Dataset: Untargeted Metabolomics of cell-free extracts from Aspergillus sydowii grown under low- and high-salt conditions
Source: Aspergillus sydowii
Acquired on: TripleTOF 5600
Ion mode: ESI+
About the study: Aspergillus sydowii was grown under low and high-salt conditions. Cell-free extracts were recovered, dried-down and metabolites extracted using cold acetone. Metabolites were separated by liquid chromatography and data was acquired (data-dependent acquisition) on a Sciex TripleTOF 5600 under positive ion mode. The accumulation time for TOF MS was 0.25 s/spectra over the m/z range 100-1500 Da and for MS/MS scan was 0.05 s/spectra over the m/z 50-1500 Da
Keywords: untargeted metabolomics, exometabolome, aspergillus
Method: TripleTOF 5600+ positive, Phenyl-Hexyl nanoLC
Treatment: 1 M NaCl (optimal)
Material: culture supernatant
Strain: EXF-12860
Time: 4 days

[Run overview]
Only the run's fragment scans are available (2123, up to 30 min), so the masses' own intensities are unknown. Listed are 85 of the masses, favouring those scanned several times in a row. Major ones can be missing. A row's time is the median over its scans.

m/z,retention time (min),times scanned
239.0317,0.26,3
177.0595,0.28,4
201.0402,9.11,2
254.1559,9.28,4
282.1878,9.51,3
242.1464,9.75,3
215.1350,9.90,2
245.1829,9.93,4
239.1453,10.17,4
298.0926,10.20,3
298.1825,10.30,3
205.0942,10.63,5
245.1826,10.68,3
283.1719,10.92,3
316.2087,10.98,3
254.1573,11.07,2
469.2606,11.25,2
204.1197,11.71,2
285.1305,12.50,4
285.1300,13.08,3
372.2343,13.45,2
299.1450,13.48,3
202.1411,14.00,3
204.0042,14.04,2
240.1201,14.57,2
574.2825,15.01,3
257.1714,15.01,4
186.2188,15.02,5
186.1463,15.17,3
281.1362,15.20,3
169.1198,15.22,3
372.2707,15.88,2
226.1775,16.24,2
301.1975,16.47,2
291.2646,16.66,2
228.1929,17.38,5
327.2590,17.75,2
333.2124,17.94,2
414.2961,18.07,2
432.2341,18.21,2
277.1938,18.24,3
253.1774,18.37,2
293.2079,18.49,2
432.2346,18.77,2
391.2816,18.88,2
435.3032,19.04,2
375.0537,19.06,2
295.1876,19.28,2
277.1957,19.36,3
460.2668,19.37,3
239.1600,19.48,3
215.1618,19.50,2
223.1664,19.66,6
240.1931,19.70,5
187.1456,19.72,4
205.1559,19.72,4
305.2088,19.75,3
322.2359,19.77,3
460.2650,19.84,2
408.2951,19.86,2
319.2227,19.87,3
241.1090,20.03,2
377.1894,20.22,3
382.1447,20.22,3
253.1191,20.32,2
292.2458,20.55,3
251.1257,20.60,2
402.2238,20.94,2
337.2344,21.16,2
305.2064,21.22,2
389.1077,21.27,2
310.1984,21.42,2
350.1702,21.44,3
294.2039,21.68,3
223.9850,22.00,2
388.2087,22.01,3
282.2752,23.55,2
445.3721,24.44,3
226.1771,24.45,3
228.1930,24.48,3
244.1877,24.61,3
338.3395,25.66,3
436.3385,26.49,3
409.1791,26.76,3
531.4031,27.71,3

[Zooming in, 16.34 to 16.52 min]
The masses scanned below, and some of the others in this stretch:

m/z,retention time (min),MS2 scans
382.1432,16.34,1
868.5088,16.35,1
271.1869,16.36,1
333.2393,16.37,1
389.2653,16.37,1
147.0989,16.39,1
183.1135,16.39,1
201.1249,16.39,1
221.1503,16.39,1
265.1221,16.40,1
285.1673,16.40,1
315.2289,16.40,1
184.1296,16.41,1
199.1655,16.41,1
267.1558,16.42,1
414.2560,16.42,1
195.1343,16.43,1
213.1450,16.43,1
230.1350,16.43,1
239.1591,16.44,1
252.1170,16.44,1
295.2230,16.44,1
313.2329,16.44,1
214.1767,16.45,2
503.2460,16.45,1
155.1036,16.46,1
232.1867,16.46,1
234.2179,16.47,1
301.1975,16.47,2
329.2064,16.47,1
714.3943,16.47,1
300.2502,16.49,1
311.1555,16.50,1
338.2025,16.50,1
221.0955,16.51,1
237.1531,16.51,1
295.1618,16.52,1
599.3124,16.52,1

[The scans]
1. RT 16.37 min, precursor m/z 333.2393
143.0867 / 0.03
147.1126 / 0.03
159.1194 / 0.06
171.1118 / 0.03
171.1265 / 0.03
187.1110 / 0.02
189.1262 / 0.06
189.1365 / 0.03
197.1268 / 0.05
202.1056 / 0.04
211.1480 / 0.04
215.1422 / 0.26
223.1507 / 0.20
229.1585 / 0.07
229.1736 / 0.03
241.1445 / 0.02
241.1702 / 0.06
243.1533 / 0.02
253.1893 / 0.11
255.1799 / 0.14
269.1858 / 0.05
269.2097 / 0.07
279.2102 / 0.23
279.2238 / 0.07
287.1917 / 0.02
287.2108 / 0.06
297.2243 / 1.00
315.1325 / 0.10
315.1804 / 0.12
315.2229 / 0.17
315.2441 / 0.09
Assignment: Ion formula probably C21H33O3+. Likely class: Steroids and steroid derivatives.
Fragment ions:
189.1262: C13H17O+
215.1422: C15H19O+
229.1585: C16H21O+
269.2097: C16H29O3+ loss of C5H4
279.2102: C21H27+ loss of 3 H2O
297.2243: C21H29O+ loss of 2 H2O

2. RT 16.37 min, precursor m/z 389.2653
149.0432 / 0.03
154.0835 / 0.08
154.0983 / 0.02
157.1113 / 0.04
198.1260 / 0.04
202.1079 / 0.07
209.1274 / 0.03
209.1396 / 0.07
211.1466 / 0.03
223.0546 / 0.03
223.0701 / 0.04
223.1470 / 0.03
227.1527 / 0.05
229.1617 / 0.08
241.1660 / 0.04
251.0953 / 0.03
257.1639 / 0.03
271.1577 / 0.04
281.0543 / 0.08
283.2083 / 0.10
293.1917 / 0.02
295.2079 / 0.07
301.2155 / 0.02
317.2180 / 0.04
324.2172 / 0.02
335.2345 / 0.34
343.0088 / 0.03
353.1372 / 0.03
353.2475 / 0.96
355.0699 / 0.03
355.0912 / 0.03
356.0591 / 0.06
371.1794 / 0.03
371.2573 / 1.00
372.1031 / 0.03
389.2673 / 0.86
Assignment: C24H37O4+; most likely C24H36O4 as [M+H]+. No structure assigned.
Fragment ions:
283.2083: C20H27O+
295.2079: C21H27O+
335.2345: C24H31O+ loss of 3 H2O
353.2475: C24H33O2+ loss of 2 H2O
371.2573: C24H35O3+ loss of H2O
389.2673: C24H37O4+ precursor
Chance of each structure for C24H36O4 [M+H]+:
3,12-Diketocholanic acid, CC(CCC(=O)O)C1CCC2C3CCC4CC(=O)CCC4(C)C3CC(=O)C12C (10%)
3beta-Hydroxy-11-oxo-5beta-chol-8-en-24-oic Acid, CC(CCC(=O)O)C1CCC2C3=C(C(=O)CC21C)C1(C)CCC(O)CC1CC3 (8%)
3alpha-Hydroxy-15-oxo-5beta-chol-8-en-24-oic Acid, CC(CCC(=O)O)C1CC(=O)C2C3=C(CCC21C)C1(C)CCC(O)CC1CC3 (6%)
not listed (76%)

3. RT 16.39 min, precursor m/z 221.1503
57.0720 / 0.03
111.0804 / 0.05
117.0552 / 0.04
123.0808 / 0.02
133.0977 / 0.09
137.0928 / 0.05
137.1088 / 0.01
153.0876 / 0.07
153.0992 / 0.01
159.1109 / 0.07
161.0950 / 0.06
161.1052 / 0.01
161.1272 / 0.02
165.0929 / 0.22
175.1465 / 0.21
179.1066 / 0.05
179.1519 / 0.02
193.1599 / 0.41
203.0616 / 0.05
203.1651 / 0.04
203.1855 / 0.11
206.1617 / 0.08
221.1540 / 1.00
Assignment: Ion formula probably C14H21O2+.
Fragment ions:
111.0804: C7H11O+
123.0808: C8H11O+ loss of C6H10O
161.0950: C11H13O+ loss of C3H8O
165.0929: C10H13O2+ loss of C4H8
175.1465: C13H19+ loss of CH2O2
179.1066: C11H15O2+ loss of C3H6
193.1599: C13H21O+ loss of CO
221.1540: C14H21O2+ precursor

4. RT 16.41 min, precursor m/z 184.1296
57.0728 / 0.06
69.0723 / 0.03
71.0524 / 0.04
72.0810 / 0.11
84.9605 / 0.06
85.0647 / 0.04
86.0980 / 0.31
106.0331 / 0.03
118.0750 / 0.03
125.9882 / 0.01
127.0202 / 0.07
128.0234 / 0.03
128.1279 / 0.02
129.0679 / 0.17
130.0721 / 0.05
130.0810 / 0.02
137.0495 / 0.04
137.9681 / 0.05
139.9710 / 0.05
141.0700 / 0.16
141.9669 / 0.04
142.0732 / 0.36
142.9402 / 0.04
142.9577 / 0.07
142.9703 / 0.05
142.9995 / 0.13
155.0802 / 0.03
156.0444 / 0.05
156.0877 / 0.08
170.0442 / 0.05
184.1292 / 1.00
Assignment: Fragments with one fitting formula: 72.0810 C4H10N+.

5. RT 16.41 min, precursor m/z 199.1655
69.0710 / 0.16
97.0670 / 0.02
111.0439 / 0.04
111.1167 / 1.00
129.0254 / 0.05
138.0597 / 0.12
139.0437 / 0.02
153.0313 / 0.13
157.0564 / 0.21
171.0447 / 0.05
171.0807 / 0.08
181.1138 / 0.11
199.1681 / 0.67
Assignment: Not annotated.

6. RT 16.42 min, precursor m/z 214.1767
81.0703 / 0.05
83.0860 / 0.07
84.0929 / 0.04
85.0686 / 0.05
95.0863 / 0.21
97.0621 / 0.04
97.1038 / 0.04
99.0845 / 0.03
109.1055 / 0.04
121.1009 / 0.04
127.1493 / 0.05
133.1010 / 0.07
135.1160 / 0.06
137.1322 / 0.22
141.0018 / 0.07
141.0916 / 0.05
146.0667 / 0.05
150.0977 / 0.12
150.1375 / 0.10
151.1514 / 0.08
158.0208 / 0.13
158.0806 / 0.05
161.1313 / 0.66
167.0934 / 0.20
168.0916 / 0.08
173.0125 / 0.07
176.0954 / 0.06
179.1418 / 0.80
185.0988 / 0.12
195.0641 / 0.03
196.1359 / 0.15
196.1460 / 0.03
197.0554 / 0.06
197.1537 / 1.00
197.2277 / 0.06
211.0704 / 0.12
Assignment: Ion formula C12H24NO2+; adduct and structure open.
Fragment ions:
81.0703: C6H9+
83.0860: C6H11+
95.0863: C7H11+
127.1493: C9H19+ loss of C3H5NO2
133.1010: C10H13+
135.1160: C10H15+
137.1322: C10H17+ loss of C2H7NO2
141.0916: C8H13O2+ loss of C4H11N
161.1313: C12H17+ loss of 2 H2O + NH3
179.1418: C12H19O+ loss of H2O + NH3
197.1537: C12H21O2+ loss of NH3

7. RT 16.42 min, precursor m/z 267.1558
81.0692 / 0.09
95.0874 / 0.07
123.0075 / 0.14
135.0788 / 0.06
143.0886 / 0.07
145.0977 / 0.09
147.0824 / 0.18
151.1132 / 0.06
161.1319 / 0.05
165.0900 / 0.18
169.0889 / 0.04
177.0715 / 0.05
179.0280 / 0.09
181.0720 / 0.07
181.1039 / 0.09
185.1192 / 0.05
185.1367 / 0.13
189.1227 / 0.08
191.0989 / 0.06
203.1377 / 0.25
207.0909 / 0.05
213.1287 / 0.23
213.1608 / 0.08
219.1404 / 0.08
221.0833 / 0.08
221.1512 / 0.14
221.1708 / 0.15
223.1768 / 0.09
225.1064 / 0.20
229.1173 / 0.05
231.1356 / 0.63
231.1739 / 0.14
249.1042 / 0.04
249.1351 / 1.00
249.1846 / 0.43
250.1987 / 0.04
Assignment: Neutral losses: 2 H2O to 231.1356, CH2O2 to 221.1512. Fragments with one fitting formula: 95.0874 C7H11+.

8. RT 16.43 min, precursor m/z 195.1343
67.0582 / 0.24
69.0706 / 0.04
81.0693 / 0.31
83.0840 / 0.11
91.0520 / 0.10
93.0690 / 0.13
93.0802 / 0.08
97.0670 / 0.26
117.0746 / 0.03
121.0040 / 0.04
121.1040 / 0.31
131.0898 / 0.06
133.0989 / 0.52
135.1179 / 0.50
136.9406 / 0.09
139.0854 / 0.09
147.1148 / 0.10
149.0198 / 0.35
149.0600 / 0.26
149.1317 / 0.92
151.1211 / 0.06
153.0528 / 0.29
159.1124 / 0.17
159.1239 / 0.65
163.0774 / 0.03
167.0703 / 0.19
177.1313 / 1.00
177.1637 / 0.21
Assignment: Neutral losses: 2 H2O to 159.1124. Fragments with one fitting formula: 83.0840 C6H11+.

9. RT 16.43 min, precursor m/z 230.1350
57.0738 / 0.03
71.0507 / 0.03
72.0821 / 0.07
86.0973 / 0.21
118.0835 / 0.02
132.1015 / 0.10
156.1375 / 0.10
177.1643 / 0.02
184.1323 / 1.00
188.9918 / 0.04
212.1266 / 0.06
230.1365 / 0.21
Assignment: C11H20NO4+; most likely C11H19NO4 as [M+H]+. No structure assigned.
Fragment ions:
72.0821: C4H10N+
86.0973: C5H12N+
132.1015: C6H14NO2+ loss of C5H6O2
156.1375: C9H18NO+ loss of C2H2O3
184.1323: C10H18NO2+ loss of CH2O2
212.1266: C11H18NO3+ loss of H2O
230.1365: C11H20NO4+ precursor

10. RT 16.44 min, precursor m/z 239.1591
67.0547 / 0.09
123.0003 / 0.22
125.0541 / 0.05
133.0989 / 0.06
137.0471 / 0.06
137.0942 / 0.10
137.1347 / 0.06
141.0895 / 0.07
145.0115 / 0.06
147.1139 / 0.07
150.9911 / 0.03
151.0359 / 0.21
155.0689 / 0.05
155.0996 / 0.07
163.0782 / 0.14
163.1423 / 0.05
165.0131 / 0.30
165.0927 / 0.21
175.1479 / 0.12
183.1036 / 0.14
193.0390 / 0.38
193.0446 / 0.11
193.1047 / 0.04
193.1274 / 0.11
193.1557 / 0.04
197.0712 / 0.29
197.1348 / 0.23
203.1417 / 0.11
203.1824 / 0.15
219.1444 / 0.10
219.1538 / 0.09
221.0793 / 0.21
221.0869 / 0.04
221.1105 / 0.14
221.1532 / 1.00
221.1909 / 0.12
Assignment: Ion formula probably C12H24NaO3+. Another ion of the same compound would help confirm this.

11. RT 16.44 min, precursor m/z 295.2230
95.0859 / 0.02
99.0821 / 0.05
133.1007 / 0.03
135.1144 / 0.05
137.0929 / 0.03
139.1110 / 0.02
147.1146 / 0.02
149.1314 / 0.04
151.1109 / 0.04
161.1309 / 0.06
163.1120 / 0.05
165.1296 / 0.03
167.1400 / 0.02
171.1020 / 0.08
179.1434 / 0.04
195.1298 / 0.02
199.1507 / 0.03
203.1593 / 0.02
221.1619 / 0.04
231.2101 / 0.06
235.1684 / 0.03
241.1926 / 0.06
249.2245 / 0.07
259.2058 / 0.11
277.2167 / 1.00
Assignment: C18H31O3+; most likely C18H30O3 as [M+H]+. No structure assigned. A better scan would help confirm this.
Fragment ions:
99.0821: C6H11O+
149.1314: C11H17+
151.1109: C10H15O+
161.1309: C12H17+
163.1120: C11H15O+
171.1020: C9H15O3+
179.1434: C12H19O+
231.2101: C17H27+ loss of CH2O2 + H2O
241.1926: C18H25+ loss of 3 H2O
249.2245: C17H29O+ loss of CH2O2
259.2058: C18H27O+ loss of 2 H2O
277.2167: C18H29O2+ loss of H2O

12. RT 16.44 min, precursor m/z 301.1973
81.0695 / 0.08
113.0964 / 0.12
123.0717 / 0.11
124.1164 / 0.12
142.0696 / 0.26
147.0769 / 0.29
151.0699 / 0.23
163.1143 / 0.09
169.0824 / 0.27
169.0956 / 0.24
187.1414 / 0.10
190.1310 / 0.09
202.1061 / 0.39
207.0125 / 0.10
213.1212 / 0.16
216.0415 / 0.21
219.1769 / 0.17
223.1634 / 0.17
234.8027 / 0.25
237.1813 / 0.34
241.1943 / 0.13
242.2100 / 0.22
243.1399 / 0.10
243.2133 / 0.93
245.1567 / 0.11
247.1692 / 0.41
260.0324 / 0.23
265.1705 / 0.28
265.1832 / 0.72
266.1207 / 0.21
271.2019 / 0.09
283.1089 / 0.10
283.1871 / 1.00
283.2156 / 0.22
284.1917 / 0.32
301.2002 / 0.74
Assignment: Neutral losses: H2O to 283.1871, CH2O2 + H2O to 237.1813.

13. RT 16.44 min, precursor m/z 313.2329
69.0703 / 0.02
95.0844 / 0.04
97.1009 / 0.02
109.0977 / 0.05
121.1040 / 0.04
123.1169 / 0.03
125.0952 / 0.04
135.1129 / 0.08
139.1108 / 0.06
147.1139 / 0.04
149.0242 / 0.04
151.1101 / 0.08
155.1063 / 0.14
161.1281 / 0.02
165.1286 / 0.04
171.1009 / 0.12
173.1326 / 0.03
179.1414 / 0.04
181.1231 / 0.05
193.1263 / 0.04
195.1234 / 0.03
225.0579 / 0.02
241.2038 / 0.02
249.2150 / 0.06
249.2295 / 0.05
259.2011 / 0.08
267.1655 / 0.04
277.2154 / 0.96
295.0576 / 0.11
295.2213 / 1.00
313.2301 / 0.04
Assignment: Neutral losses: H2O to 295.2213.

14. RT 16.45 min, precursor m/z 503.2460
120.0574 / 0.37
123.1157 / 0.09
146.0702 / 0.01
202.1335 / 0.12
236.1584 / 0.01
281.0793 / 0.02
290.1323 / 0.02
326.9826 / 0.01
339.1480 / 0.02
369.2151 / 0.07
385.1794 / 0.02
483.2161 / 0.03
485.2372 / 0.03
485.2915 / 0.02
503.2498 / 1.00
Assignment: Formula candidates: C29H35N4O2S+ 0.11.

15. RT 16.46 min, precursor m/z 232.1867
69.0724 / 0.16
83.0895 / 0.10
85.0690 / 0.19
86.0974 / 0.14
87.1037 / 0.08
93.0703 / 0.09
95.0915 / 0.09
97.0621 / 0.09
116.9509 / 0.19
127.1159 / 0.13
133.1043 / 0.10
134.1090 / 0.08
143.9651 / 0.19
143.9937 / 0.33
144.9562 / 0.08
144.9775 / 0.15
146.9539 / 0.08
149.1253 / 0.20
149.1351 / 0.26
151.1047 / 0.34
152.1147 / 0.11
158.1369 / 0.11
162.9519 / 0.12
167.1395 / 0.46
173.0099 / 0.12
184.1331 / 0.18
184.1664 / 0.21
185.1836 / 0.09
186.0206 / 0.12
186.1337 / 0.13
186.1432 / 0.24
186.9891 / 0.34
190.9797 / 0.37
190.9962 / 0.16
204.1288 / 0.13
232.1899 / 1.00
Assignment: Fragments with one fitting formula: 86.0974 C5H12N+. Possible markers: 86.0974 (leucine or isoleucine immonium).

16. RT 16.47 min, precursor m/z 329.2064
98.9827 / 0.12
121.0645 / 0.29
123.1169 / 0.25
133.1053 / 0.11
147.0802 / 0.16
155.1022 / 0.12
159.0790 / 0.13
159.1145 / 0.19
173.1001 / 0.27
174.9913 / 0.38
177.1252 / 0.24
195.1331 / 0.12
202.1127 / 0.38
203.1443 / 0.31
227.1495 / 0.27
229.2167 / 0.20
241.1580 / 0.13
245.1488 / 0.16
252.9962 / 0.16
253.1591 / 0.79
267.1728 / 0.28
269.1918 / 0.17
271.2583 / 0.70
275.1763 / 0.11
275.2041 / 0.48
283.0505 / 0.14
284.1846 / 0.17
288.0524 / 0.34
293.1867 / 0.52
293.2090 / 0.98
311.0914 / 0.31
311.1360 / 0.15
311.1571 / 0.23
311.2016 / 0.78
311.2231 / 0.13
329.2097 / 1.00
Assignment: Neutral losses: 2 H2O to 293.1867, CH3NO to 284.1846, 3 H2O to 275.1763.

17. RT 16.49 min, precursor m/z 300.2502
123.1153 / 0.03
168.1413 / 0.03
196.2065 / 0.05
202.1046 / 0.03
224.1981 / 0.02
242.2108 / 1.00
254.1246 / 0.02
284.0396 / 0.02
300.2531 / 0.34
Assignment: Ion formula probably C17H34NO3+. A better scan would help confirm this.
Fragment ions:
196.2065: C13H26N+
242.2108: C14H28NO2+ loss of C3H6O
300.2531: C17H34NO3+ precursor

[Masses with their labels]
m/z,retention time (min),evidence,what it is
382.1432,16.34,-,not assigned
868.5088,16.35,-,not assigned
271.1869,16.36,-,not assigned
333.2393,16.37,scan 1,tentatively C21H33O3+
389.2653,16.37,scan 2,probably C24H36O4 [M+H]+
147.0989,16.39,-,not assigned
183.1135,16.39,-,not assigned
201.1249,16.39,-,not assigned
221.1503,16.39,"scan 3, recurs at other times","tentatively C14H21O2+ (perhaps background, or a peak's tail)"
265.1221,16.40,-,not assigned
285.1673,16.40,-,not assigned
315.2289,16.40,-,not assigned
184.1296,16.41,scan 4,not assigned
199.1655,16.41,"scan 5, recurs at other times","not assigned (perhaps background, or a peak's tail)"
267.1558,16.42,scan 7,not assigned
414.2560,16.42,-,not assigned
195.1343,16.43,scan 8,not assigned
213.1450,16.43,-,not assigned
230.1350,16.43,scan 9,probably C11H19NO4 [M+H]+
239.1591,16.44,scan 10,tentatively C12H24NaO3+
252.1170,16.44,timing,probably [M+Na]+ of the molecule that gives 230.1350 (C11H19NO4)
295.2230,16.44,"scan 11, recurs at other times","probably C18H30O3 [M+H]+ (perhaps background, or a peak's tail)"
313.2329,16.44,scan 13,not assigned
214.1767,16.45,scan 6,C12H24NO2+
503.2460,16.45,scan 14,not assigned
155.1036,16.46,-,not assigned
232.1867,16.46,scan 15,not assigned
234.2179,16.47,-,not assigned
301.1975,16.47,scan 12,not assigned
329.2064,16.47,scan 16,not assigned
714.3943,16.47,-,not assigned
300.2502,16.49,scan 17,tentatively C17H34NO3+
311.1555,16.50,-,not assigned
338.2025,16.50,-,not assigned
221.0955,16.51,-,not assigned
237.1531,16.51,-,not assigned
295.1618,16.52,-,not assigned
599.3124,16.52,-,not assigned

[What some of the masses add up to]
- At 16.43 min, 2 masses probably come from one molecule, C11H19NO4: 230.1350 [M+H]+ and 252.1170 [M+Na]+.